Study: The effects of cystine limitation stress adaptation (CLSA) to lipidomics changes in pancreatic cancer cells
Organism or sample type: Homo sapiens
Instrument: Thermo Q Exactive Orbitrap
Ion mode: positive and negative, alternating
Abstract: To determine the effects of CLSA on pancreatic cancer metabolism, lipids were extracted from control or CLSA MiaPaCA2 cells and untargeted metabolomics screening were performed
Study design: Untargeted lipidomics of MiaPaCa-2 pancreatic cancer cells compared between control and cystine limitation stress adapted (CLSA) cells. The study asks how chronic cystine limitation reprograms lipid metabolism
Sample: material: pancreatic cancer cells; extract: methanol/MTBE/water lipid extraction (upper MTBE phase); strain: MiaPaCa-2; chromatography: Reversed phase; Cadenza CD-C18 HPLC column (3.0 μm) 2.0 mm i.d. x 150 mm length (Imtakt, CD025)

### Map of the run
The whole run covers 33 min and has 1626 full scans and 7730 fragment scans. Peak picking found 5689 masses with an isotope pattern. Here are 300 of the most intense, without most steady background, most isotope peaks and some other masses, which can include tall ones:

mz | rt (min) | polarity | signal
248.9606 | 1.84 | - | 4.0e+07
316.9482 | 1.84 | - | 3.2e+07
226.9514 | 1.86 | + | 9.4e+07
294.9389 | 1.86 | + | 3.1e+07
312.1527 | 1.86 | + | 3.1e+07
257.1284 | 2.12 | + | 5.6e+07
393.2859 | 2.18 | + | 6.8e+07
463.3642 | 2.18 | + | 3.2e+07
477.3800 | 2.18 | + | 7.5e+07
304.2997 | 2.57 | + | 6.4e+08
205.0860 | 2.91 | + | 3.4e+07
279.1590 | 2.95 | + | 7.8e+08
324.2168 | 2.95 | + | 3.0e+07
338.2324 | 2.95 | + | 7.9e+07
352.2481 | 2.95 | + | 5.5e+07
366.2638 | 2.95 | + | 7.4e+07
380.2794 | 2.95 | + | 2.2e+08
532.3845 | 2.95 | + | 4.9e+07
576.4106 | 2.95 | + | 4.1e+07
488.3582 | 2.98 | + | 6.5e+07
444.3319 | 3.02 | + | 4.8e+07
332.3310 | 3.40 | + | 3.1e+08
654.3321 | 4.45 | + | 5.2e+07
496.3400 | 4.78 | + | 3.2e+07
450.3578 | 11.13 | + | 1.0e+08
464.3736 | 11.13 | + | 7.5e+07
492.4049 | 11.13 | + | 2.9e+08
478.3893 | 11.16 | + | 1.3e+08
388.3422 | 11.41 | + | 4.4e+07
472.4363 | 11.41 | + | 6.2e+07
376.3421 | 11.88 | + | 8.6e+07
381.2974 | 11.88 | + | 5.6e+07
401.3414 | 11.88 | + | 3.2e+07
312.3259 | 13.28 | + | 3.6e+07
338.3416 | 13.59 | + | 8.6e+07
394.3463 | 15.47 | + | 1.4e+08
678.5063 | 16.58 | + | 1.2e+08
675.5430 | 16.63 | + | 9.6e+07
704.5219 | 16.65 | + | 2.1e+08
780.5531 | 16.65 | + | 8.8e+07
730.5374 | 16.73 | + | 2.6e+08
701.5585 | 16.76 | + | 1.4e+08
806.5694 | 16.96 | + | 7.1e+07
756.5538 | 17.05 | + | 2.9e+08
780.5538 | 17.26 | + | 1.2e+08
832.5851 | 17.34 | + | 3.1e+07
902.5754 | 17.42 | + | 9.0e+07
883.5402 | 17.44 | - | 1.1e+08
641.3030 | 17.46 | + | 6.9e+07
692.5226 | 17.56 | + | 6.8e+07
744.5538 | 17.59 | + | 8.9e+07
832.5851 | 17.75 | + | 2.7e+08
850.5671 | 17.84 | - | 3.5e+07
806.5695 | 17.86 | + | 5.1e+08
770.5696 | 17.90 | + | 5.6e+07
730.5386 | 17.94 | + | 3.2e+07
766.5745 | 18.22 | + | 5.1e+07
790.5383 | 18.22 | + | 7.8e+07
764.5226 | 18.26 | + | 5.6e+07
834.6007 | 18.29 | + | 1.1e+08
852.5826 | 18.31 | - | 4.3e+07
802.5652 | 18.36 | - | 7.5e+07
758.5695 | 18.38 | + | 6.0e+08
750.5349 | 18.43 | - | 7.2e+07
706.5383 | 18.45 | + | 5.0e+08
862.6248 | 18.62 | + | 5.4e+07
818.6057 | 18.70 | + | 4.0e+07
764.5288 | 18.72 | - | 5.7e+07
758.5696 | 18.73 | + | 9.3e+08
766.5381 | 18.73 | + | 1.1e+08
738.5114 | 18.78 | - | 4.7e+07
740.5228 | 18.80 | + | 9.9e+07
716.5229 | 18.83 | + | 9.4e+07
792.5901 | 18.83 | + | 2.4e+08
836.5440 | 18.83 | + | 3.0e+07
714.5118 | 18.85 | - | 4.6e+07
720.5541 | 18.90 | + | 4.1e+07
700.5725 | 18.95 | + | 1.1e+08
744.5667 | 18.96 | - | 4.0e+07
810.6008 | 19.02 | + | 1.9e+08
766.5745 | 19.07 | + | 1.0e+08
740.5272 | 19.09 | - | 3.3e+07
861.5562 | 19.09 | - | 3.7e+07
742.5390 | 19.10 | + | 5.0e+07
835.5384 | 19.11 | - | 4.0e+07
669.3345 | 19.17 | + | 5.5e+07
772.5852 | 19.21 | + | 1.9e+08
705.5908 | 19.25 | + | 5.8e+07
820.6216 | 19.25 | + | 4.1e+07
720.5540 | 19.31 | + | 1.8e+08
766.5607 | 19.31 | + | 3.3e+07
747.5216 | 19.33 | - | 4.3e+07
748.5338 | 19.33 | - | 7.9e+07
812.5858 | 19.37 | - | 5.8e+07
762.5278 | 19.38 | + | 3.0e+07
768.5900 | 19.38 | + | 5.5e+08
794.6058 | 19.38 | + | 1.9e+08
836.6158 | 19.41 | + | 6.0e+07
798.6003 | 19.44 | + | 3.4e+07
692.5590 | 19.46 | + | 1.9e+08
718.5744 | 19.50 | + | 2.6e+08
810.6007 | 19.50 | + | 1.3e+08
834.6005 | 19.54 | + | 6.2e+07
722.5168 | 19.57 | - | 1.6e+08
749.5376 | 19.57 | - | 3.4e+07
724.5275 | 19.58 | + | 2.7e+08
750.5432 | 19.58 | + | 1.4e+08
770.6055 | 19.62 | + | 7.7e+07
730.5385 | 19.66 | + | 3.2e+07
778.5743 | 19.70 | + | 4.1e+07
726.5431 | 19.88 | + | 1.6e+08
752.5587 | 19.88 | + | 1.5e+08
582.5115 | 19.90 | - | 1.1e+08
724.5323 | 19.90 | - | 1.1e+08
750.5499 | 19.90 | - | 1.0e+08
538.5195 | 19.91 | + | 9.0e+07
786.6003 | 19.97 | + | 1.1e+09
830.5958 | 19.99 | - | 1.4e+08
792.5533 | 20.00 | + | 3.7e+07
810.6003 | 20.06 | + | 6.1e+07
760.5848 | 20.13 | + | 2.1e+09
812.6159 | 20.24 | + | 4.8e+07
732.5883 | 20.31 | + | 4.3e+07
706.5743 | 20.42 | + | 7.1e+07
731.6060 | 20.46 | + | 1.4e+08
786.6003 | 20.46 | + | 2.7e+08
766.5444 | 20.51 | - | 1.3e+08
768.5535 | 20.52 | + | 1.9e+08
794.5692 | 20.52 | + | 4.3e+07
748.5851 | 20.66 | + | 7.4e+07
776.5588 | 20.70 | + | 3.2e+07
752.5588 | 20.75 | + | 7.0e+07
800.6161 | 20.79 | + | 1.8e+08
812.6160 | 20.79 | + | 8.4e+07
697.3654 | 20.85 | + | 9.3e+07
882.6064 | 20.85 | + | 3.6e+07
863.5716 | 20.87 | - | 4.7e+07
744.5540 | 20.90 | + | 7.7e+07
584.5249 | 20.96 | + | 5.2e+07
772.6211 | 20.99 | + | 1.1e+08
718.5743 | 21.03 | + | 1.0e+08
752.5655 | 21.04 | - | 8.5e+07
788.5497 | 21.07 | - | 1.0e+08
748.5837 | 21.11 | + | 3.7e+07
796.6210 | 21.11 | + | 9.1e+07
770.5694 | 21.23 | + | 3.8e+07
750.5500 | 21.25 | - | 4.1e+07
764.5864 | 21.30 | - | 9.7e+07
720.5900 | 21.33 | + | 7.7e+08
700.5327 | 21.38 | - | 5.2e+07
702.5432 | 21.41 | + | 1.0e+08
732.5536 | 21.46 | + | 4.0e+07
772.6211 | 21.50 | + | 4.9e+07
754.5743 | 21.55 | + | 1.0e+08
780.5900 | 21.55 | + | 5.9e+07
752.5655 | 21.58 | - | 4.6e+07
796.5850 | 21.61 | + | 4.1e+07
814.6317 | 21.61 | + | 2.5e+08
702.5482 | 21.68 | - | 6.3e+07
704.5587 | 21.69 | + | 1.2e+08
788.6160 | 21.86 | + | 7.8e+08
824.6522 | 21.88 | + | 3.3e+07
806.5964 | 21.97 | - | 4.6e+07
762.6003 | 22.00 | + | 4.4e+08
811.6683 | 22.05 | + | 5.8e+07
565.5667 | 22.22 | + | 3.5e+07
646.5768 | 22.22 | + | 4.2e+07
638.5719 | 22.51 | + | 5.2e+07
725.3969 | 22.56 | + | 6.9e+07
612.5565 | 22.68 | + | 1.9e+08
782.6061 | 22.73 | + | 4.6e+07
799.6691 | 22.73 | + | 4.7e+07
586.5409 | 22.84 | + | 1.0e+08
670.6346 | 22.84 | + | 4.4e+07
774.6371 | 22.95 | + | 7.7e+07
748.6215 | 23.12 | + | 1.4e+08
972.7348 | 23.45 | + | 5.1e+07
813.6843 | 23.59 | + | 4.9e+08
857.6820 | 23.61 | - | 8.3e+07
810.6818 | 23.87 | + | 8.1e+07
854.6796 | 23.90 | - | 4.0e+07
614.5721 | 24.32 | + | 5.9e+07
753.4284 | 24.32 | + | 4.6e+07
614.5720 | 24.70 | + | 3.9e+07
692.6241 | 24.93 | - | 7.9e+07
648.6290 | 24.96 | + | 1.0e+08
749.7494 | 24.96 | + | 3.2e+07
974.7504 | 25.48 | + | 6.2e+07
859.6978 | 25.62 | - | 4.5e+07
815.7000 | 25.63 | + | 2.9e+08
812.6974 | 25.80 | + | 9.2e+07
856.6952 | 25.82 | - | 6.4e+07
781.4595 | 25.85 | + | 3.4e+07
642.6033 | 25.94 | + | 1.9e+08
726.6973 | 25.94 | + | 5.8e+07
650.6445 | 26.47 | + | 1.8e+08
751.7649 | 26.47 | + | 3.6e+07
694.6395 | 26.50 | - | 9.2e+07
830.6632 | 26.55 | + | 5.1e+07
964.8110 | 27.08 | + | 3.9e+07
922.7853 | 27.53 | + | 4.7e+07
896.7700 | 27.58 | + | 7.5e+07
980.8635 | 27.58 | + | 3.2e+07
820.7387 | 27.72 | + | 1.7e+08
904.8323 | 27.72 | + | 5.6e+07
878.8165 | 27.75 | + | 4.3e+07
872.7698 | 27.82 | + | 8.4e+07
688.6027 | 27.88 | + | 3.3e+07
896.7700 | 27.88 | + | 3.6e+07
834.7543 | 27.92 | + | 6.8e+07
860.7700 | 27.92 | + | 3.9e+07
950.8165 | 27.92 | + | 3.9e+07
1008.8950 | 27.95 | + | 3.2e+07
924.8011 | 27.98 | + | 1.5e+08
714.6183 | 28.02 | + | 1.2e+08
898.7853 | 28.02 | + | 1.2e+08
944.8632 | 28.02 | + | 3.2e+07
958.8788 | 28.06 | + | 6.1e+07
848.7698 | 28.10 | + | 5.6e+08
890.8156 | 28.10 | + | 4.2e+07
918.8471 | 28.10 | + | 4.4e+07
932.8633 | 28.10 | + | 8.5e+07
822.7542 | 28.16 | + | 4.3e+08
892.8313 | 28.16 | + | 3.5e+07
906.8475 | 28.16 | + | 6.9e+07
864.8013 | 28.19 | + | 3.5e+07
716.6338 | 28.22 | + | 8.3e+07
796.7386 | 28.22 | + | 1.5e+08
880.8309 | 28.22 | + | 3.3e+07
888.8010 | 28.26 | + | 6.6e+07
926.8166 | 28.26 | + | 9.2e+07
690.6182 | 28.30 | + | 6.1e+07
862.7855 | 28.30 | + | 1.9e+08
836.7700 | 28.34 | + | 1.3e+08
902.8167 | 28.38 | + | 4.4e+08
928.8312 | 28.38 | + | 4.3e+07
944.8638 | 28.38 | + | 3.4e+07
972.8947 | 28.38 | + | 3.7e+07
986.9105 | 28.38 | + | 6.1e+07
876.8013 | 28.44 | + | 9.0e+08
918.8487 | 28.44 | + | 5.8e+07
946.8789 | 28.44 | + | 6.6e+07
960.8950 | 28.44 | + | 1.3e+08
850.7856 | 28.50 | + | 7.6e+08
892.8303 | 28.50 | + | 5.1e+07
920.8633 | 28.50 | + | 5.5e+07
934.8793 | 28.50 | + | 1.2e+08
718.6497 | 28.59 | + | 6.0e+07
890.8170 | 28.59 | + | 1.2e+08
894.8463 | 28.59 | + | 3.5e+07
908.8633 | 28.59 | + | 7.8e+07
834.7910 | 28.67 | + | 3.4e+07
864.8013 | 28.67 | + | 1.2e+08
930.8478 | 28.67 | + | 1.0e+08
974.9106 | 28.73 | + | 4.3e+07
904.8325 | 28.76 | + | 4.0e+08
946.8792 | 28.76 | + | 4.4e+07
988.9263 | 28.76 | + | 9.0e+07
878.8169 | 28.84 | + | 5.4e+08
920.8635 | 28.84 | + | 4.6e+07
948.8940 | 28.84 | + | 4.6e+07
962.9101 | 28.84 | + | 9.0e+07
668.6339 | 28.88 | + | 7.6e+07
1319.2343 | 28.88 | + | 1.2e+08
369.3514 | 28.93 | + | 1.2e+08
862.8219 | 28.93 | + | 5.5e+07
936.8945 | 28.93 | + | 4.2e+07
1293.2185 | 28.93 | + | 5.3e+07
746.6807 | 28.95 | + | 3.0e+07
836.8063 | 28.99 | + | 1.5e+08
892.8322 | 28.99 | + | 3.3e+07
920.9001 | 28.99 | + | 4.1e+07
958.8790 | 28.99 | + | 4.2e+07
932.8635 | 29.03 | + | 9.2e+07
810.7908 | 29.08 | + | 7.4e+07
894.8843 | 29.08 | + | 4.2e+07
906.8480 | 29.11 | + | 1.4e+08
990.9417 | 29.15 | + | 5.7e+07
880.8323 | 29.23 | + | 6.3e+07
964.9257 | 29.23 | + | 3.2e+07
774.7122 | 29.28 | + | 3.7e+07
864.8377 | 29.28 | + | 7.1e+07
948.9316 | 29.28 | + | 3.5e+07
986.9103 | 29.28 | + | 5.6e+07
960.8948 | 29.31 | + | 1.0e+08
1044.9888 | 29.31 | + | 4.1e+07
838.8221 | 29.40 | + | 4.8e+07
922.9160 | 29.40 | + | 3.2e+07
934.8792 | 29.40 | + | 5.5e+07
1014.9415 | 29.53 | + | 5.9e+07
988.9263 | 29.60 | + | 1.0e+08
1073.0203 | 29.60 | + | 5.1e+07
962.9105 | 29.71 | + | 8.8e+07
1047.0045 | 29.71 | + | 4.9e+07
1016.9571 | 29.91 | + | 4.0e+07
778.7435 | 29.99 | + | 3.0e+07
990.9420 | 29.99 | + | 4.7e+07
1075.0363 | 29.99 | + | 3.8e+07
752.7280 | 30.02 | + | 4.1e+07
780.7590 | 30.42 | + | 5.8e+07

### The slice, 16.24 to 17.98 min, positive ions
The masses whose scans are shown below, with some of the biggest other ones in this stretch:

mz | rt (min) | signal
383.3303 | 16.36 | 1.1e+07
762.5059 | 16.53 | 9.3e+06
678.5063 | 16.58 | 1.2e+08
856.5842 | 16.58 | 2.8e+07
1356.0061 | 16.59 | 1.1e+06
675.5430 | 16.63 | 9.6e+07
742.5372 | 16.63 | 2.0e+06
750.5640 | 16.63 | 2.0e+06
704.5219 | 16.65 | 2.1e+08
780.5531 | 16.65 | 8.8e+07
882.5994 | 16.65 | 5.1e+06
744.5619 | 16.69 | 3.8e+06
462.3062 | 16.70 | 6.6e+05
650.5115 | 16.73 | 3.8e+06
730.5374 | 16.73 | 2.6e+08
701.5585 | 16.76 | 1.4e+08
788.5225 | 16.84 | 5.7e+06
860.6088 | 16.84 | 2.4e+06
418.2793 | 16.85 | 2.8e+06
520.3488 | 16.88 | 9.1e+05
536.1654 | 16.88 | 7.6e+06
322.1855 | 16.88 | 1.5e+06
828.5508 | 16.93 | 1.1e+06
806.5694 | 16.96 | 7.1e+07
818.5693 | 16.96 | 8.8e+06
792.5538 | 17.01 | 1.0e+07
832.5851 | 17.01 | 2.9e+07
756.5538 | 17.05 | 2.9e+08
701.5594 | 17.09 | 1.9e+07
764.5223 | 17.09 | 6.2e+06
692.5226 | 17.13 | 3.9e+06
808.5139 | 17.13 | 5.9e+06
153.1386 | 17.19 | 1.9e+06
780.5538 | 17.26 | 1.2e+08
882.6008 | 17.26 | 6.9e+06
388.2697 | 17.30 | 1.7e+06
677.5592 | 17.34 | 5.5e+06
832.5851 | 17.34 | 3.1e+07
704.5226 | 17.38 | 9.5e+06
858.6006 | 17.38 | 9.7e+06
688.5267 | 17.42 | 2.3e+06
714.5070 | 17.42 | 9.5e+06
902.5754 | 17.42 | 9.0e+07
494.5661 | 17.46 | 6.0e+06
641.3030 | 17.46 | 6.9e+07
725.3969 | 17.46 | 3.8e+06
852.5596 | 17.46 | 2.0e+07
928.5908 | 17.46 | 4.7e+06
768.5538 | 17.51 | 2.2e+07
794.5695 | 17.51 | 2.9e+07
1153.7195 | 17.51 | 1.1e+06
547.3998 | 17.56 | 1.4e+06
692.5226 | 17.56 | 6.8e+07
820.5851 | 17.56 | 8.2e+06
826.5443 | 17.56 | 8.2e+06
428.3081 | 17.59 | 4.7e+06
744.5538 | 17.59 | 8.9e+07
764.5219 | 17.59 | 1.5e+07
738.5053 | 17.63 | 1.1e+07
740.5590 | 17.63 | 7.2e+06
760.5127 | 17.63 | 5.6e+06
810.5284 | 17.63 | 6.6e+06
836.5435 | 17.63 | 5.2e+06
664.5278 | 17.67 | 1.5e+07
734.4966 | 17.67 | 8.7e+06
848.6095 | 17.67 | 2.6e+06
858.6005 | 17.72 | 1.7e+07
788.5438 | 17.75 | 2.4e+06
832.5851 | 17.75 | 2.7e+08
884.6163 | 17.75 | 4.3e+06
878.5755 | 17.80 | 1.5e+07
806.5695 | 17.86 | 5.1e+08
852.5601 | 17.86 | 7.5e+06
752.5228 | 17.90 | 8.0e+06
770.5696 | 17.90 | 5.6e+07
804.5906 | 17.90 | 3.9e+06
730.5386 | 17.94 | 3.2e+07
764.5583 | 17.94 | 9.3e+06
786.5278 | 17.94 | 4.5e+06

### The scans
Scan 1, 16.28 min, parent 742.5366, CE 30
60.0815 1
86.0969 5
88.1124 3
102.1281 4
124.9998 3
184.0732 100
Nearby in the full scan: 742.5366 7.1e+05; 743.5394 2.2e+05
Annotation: The ion is C41H77NO8P+.
Peaks:
  86.0969 C5H12N+
  102.1281 C6H16N+
  184.0732 C5H15NO4P+

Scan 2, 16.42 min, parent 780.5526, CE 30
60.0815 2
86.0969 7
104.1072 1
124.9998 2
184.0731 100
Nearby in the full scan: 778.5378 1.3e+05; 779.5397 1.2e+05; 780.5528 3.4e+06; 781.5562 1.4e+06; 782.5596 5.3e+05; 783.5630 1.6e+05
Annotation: Lipid: PC 36:5 (C44H78NO8P, [M+H]+).
Peaks:
  86.0969 C5H12N+
  184.0731 C5H15NO4P+

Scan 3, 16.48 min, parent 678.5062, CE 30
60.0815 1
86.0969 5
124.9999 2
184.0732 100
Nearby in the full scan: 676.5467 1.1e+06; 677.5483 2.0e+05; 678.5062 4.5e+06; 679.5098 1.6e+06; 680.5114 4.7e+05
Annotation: Ion C36H73NO8P+, likely [M+H]+ of C36H72NO8P; structure open. Class: Glycerophospholipids.
Peaks:
  86.0969 C5H12N+
  184.0732 C5H15NO4P+

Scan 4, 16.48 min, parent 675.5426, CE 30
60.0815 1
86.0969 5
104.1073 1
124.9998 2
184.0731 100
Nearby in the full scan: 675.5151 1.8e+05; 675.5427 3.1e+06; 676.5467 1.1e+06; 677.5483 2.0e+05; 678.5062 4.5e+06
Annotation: [M+H]+ of SM 32:1;O2, C37H75N2O6P (rule-based lipid annotation). Only the total of carbons and double bonds is known.
Peaks:
  86.0969 C5H12N+
  184.0731 C5H15NO4P+

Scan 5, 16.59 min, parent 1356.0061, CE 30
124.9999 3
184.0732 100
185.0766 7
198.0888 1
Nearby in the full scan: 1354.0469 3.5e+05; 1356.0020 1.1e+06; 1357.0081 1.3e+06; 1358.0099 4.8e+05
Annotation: Probably PC 28:0, C36H72NO8P, as [2M+H]+. Another ion of the same compound would help confirm this.
Peaks:
  184.0732 C5H15NO4P+

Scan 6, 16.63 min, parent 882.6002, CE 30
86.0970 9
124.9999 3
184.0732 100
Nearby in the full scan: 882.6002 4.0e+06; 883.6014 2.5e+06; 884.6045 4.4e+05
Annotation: Probably PC 44:10, C52H84NO8P, as [M+H]+.
Peaks:
  86.0970 C5H12N+
  184.0732 C5H15NO4P+

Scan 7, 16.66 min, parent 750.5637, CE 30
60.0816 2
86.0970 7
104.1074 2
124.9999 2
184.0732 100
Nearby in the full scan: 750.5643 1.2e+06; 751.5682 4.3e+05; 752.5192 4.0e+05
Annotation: The ion is C40H81NO9P+. Class: Glycerophospholipids.
Peaks:
  86.0970 C5H12N+
  184.0732 C5H15NO4P+

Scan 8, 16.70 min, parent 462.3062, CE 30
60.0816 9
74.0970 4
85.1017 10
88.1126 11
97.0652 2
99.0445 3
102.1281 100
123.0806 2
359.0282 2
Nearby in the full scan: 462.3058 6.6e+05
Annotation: Low-mass fragments fit 102.1281 C6H16N+, 88.1126 C5H14N+, 85.1017 C6H13+, 60.0816 C3H10N+. Formula candidates: C23H44NO8+, score 0.82. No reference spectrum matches.

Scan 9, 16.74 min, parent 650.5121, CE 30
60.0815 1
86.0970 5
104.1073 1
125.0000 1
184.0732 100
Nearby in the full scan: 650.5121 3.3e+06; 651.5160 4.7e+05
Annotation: Probably PC O-27:0, C35H72NO7P, as [M+H]+.
Peaks:
  86.0970 C5H12N+
  184.0732 C5H15NO4P+

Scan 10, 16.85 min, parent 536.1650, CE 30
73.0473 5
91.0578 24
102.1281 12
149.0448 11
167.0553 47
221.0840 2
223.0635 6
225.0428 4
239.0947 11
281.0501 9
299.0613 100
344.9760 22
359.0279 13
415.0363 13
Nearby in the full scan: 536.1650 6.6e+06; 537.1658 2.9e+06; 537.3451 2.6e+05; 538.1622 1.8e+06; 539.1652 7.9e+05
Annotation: Likely siloxane background ion.

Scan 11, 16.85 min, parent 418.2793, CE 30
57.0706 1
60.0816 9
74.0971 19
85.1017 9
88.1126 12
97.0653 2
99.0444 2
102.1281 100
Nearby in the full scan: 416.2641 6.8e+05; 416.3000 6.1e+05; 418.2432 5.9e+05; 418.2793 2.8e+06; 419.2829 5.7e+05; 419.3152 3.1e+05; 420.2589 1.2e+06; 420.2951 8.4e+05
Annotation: Formula candidates: C21H40NO7+, score 0.88. Under C21H40NO7+: assigned product ions: 102.1281 C6H16N+, 88.1126 C5H14N+, 85.1017 C6H13+, 74.0971 C4H12N+, 60.0816 C3H10N+. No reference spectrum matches.

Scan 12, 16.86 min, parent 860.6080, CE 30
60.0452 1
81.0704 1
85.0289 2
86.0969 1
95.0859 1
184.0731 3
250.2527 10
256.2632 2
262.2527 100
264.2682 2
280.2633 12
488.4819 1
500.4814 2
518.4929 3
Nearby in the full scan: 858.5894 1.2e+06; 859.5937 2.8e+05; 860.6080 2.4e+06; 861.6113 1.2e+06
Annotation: A weak lead: Hex2Cer 34:2;O2, C46H85NO13, [M+H]+.
Peaks:
  250.2527 C17H32N+
  262.2527 C18H32N+
  280.2633 C18H34NO+

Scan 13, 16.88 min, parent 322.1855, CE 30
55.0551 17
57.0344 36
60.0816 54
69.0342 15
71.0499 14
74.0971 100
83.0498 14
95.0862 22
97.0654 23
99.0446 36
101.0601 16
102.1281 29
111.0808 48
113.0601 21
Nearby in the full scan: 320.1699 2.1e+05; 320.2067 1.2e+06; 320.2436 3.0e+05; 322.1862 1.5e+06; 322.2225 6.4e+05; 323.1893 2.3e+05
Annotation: Best ion formula, uncertain: C14H28NO7+.
Peaks:
  55.0551 C4H7+
  57.0344 C3H5O+
  69.0342 C4H5O+
  71.0499 C4H7O+
  83.0498 C5H7O+
  95.0862 C7H11+
  97.0654 C6H9O+
  99.0446 C5H7O2+
  101.0601 C5H9O2+
  111.0808 C7H11O+
  113.0601 C6H9O2+

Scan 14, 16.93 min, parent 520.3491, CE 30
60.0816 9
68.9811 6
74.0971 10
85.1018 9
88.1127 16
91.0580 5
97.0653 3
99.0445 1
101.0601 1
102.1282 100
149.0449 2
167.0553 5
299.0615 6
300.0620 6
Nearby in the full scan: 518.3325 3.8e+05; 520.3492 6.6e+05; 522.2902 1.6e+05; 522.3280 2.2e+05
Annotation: Formula candidates: C26H50NO9+, score 0.55. Under C26H50NO9+: assigned product ions: 167.0553 C5H11O6+, 102.1282 C6H16N+, 88.1127 C5H14N+, 85.1018 C6H13+, 74.0971 C4H12N+, 60.0816 C3H10N+. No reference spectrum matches.

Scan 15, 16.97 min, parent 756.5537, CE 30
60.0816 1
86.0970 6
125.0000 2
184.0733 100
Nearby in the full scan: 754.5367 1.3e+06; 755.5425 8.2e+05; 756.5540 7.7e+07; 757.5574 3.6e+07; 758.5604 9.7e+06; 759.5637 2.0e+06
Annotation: Ion C42H79NO8P+, likely [M+H]+ of C42H78NO8P; structure open. Class: Glycerophospholipids.
Peaks:
  86.0970 C5H12N+
  184.0733 C5H15NO4P+

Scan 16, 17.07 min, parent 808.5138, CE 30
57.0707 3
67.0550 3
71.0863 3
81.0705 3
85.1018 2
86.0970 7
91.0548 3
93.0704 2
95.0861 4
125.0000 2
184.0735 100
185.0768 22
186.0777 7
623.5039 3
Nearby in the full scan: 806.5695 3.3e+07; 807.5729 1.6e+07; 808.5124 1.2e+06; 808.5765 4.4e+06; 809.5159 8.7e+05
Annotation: Probably PS 38:6, C44H74NO10P, as [M+H]+. The spectrum may be mixed.
Peaks:
  86.0970 C5H12N+
  184.0735 C5H15NO4P+

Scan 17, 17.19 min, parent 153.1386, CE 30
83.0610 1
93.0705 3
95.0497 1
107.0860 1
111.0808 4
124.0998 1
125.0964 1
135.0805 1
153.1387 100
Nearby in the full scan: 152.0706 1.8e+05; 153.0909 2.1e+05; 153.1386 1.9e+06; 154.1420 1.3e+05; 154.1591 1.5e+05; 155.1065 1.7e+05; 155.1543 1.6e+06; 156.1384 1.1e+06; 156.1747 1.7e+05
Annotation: Best ion formula, uncertain: C9H17N2+.

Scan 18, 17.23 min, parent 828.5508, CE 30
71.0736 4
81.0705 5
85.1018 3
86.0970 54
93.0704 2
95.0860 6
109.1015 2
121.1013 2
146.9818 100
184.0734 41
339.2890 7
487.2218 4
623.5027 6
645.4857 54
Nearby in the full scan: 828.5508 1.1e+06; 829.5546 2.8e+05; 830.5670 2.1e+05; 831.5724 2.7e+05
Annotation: Ion C46H80NNaO8P+, likely [M+Na]+ of C46H80NO8P; structure open.
Peaks:
  81.0705 C6H9+
  86.0970 C5H12N+
  95.0860 C7H11+
  146.9818 C2H5NaO4P+
  339.2890 C21H39O3+
  487.2218 C25H37NaO6P+

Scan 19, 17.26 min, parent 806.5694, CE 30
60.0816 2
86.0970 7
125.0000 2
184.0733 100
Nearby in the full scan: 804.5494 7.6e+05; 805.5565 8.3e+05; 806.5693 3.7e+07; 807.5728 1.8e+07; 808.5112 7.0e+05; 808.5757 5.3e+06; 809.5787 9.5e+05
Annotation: Appears at about the same time as scan 18, and the two masses fit one molecule, C46H80NO8P, as [M+Na]+ there and [M+H]+ here. Lipid PC 38:6 (C46H80NO8P, [M+H]+); chains and positions are not fixed.
Peaks:
  86.0970 C5H12N+
  184.0733 C5H15NO4P+

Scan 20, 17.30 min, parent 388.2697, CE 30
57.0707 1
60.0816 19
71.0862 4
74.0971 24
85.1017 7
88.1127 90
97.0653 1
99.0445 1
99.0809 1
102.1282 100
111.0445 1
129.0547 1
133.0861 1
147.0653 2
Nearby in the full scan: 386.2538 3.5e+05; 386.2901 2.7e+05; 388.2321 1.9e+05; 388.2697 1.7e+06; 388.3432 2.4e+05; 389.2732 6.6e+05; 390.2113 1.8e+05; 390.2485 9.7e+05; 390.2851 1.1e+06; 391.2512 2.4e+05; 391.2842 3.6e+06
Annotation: Best ion formula, uncertain: C20H38NO6+.
Peaks:
  85.1017 C6H13+

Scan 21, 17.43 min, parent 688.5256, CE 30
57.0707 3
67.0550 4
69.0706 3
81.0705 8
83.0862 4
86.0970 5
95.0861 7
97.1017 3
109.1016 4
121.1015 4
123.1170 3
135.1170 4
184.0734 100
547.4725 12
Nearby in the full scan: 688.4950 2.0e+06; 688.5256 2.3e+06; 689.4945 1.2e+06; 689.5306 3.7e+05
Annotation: Level 3: PC O-30:2 | C38H74NO7P | [M+H]+. Only the total of carbons and double bonds is known.
Peaks:
  81.0705 C6H9+
  83.0862 C6H11+
  86.0970 C5H12N+
  95.0861 C7H11+
  109.1016 C8H13+
  121.1015 C9H13+
  184.0734 C5H15NO4P+
  547.4725 C35H63O4+

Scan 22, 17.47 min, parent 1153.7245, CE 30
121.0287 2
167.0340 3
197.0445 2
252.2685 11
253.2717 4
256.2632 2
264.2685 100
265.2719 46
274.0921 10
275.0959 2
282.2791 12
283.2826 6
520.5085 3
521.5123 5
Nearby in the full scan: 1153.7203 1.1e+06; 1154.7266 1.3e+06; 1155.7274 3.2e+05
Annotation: [M+H]+ of C57H104N2O21; a weak lead is GM3 d18:1/16:0, CCCCCCCCCCCCCC=CC(O)C(COC1OC(CO)C(OC2OC(CO)C(O)C(OC3(C(=O)O)CC(O)C(NC(C)=O)C(C(O)C(O)CO)O3)C2O)C(O)C1O)NC(=O)CCCCCCCCCCCCCCC or something close to it. Class: Sphingolipids.
Peaks:
  252.2685 C17H34N+
  264.2685 C18H34N+
  274.0921 C11H16NO7+
  282.2791 C18H36NO+

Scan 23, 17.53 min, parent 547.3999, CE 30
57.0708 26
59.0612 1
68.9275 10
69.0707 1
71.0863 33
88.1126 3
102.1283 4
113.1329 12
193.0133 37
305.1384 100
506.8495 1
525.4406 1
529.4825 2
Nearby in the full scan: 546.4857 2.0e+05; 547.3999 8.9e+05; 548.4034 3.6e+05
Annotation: Ion C33H55O6+, likely [M+H]+ of C33H54O6; structure open.
Peaks:
  57.0708 C4H9+
  71.0863 C5H11+
  113.1329 C8H17+
  193.0133 C9H5O5+
  305.1384 C17H21O5+

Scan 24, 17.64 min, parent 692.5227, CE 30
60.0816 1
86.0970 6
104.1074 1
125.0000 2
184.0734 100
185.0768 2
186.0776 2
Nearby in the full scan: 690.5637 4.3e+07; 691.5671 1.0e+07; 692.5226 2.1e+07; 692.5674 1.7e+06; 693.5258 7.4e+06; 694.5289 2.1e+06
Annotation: Lipid: PC 29:0 (C37H74NO8P, [M+H]+). Sum composition; the individual chains are not resolved.
Peaks:
  86.0970 C5H12N+
  184.0734 C5H15NO4P+

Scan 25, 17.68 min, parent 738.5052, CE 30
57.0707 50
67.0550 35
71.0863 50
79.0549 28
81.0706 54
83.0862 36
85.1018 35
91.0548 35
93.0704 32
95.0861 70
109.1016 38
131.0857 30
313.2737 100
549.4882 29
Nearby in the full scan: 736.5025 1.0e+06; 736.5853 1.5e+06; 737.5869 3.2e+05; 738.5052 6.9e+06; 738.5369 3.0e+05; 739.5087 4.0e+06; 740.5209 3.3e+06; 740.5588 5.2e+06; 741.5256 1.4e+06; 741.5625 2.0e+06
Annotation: The ion is C41H73NO8P+.
Peaks:
  57.0707 C4H9+
  67.0550 C5H7+
  71.0863 C5H11+
  79.0549 C6H7+
  81.0706 C6H9+
  83.0862 C6H11+
  85.1018 C6H13+
  91.0548 C7H7+
  93.0704 C7H9+
  95.0861 C7H11+
  109.1016 C8H13+
  131.0857 C10H11+
  313.2737 C19H37O3+
  549.4882 C35H65O4+

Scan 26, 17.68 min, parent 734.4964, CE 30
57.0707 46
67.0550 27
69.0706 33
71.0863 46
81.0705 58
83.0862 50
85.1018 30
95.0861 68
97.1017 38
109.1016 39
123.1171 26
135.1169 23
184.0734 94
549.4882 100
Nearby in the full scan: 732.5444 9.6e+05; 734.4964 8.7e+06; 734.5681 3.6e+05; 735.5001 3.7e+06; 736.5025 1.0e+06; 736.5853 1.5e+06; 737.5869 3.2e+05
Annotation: PS 32:1, C38H72NO10P, [M+H]+; phosphatidylserine by its class-specific fragments.
Peaks:
  57.0707 C4H9+
  67.0550 C5H7+
  69.0706 C5H9+
  71.0863 C5H11+
  81.0705 C6H9+
  83.0862 C6H11+
  85.1018 C6H13+
  95.0861 C7H11+
  97.1017 C7H13+
  109.1016 C8H13+
  123.1171 C9H15+
  135.1169 C10H15+
  549.4882 C35H65O4+

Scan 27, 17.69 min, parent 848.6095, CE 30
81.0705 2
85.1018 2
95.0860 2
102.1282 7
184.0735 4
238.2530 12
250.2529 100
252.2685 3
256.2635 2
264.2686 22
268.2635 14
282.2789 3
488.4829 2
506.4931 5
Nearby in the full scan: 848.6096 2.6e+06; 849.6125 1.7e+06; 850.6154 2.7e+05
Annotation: Ion C45H86NO13+, likely [M+H]+ of C45H85NO13; structure open.
Peaks:
  102.1282 C6H16N+
  238.2530 C16H32N+
  250.2529 C17H32N+
  264.2686 C18H34N+
  268.2635 C17H34NO+
  506.4931 C33H64NO2+

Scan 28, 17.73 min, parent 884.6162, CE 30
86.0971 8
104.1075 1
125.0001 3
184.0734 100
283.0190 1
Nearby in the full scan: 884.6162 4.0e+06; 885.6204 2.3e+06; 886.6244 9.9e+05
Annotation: [M+H]+ of PC 44:9, C52H86NO8P (rule-based lipid annotation). Only the total of carbons and double bonds is known.
Peaks:
  86.0971 C5H12N+
  184.0734 C5H15NO4P+

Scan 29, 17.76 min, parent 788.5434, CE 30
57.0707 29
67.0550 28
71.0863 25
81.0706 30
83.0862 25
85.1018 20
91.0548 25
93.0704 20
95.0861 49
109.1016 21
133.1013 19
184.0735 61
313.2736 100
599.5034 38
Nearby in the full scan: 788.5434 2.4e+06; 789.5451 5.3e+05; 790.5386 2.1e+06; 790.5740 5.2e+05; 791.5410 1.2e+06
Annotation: The ion is C42H79NO10P+.
Peaks:
  57.0707 C4H9+
  67.0550 C5H7+
  71.0863 C5H11+
  81.0706 C6H9+
  83.0862 C6H11+
  85.1018 C6H13+
  91.0548 C7H7+
  93.0704 C7H9+
  95.0861 C7H11+
  109.1016 C8H13+
  133.1013 C10H13+
  184.0735 C5H15NO4P+
  313.2736 C19H37O3+
  599.5034 C39H67O4+

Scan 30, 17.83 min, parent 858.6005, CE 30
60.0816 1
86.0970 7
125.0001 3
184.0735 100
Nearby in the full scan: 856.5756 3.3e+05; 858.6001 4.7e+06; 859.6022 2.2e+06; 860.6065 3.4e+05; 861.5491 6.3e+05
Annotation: Ion C50H85NO8P+, likely [M+H]+ of C50H84NO8P; structure open.
Peaks:
  86.0970 C5H12N+
  184.0735 C5H15NO4P+

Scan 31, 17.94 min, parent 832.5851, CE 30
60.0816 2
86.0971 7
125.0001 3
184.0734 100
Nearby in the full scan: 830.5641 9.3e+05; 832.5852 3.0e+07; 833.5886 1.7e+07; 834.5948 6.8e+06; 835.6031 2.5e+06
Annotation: Ion C48H83NO8P+, likely [M+H]+ of C48H82NO8P; structure open.
Peaks:
  86.0971 C5H12N+
  184.0734 C5H15NO4P+

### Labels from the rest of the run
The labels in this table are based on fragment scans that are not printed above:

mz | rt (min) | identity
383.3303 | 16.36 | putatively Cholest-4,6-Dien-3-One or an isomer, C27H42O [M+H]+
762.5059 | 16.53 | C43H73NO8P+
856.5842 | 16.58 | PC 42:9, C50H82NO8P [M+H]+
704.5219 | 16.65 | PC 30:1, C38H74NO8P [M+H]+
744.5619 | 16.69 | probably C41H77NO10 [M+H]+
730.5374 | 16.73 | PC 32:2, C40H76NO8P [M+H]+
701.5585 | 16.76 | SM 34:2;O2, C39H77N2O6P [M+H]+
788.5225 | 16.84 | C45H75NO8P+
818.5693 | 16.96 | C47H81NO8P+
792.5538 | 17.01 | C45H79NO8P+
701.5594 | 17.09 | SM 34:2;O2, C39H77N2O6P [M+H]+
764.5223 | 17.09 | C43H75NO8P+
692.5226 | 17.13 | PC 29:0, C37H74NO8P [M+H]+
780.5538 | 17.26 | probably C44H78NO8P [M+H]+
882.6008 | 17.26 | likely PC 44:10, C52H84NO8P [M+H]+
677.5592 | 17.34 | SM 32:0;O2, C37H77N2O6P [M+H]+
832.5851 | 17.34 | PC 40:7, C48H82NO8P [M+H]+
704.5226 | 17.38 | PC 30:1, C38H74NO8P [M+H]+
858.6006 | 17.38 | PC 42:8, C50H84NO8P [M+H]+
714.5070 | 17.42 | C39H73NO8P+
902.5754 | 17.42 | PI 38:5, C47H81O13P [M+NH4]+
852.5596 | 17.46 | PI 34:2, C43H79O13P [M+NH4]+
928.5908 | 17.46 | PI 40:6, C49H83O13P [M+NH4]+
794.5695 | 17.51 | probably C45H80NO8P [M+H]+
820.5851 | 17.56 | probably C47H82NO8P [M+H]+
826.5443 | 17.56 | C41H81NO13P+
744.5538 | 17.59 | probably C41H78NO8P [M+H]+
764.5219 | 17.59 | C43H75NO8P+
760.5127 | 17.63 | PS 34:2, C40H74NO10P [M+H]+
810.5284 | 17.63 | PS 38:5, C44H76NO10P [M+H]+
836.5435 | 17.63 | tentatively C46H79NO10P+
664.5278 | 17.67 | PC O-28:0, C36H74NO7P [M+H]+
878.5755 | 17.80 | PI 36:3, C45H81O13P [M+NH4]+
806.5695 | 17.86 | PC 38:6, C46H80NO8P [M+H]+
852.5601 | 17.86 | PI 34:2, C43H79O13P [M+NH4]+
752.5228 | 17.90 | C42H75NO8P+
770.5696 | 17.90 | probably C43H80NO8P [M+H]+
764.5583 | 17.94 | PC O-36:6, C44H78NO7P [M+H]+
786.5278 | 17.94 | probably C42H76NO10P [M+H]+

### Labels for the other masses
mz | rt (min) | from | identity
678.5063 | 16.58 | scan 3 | probably C36H72NO8P [M+H]+
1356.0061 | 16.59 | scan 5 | likely PC 28:0, C36H72NO8P [2M+H]+
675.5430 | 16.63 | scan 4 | SM 32:1;O2, C37H75N2O6P [M+H]+
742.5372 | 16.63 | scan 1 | C41H77NO8P+
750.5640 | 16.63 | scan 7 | C40H81NO9P+
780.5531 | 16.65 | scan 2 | PC 36:5, C44H78NO8P [M+H]+
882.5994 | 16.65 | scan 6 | likely PC 44:10, C52H84NO8P [M+H]+
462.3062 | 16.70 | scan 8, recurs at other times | unlabelled (perhaps background, or a peak's tail)
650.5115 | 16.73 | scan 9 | likely PC O-27:0, C35H72NO7P [M+H]+
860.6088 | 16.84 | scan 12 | tentatively Hex2Cer 34:2;O2, C46H85NO13 [M+H]+
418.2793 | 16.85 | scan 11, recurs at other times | unlabelled (perhaps background, or a peak's tail)
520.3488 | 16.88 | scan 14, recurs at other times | unlabelled (perhaps background, or a peak's tail)
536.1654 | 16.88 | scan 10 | probably a siloxane background ion
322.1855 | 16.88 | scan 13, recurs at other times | tentatively C14H28NO7+ (perhaps background, or a peak's tail)
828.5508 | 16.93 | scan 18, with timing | probably [M+Na]+ of the molecule that gives 806.5694 (PC 38:6)
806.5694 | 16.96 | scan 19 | PC 38:6, C46H80NO8P [M+H]+
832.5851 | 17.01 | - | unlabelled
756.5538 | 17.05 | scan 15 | probably C42H78NO8P [M+H]+
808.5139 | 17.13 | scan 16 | likely PS 38:6, C44H74NO10P [M+H]+ (the spectrum may be mixed)
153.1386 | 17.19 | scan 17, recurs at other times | tentatively C9H17N2+ (perhaps background, or a peak's tail)
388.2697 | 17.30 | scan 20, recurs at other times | tentatively C20H38NO6+ (perhaps background, or a peak's tail)
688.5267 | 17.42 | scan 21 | PC O-30:2, C38H74NO7P [M+H]+
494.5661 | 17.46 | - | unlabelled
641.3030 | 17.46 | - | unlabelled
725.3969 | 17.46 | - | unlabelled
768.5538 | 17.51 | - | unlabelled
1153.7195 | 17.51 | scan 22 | tentatively GM3 d18:1/16:0 or an isomer, C57H104N2O21 [M+H]+
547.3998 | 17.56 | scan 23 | probably C33H54O6 [M+H]+
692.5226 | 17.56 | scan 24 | PC 29:0, C37H74NO8P [M+H]+
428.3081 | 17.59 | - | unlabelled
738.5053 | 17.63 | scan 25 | C41H73NO8P+
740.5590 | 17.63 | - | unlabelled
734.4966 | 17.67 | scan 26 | PS 32:1, C38H72NO10P [M+H]+
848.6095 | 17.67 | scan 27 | probably C45H85NO13 [M+H]+
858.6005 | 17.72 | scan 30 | probably C50H84NO8P [M+H]+
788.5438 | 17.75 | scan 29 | C42H79NO10P+
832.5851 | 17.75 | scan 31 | probably C48H82NO8P [M+H]+
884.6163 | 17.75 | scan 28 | PC 44:9, C52H86NO8P [M+H]+
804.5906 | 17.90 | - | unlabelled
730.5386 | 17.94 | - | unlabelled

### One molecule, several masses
- At 16.96 min, 2 masses probably come from one molecule, PC 38:6 (C46H80NO8P): 806.5694 [M+H]+ and 828.5508 [M+Na]+.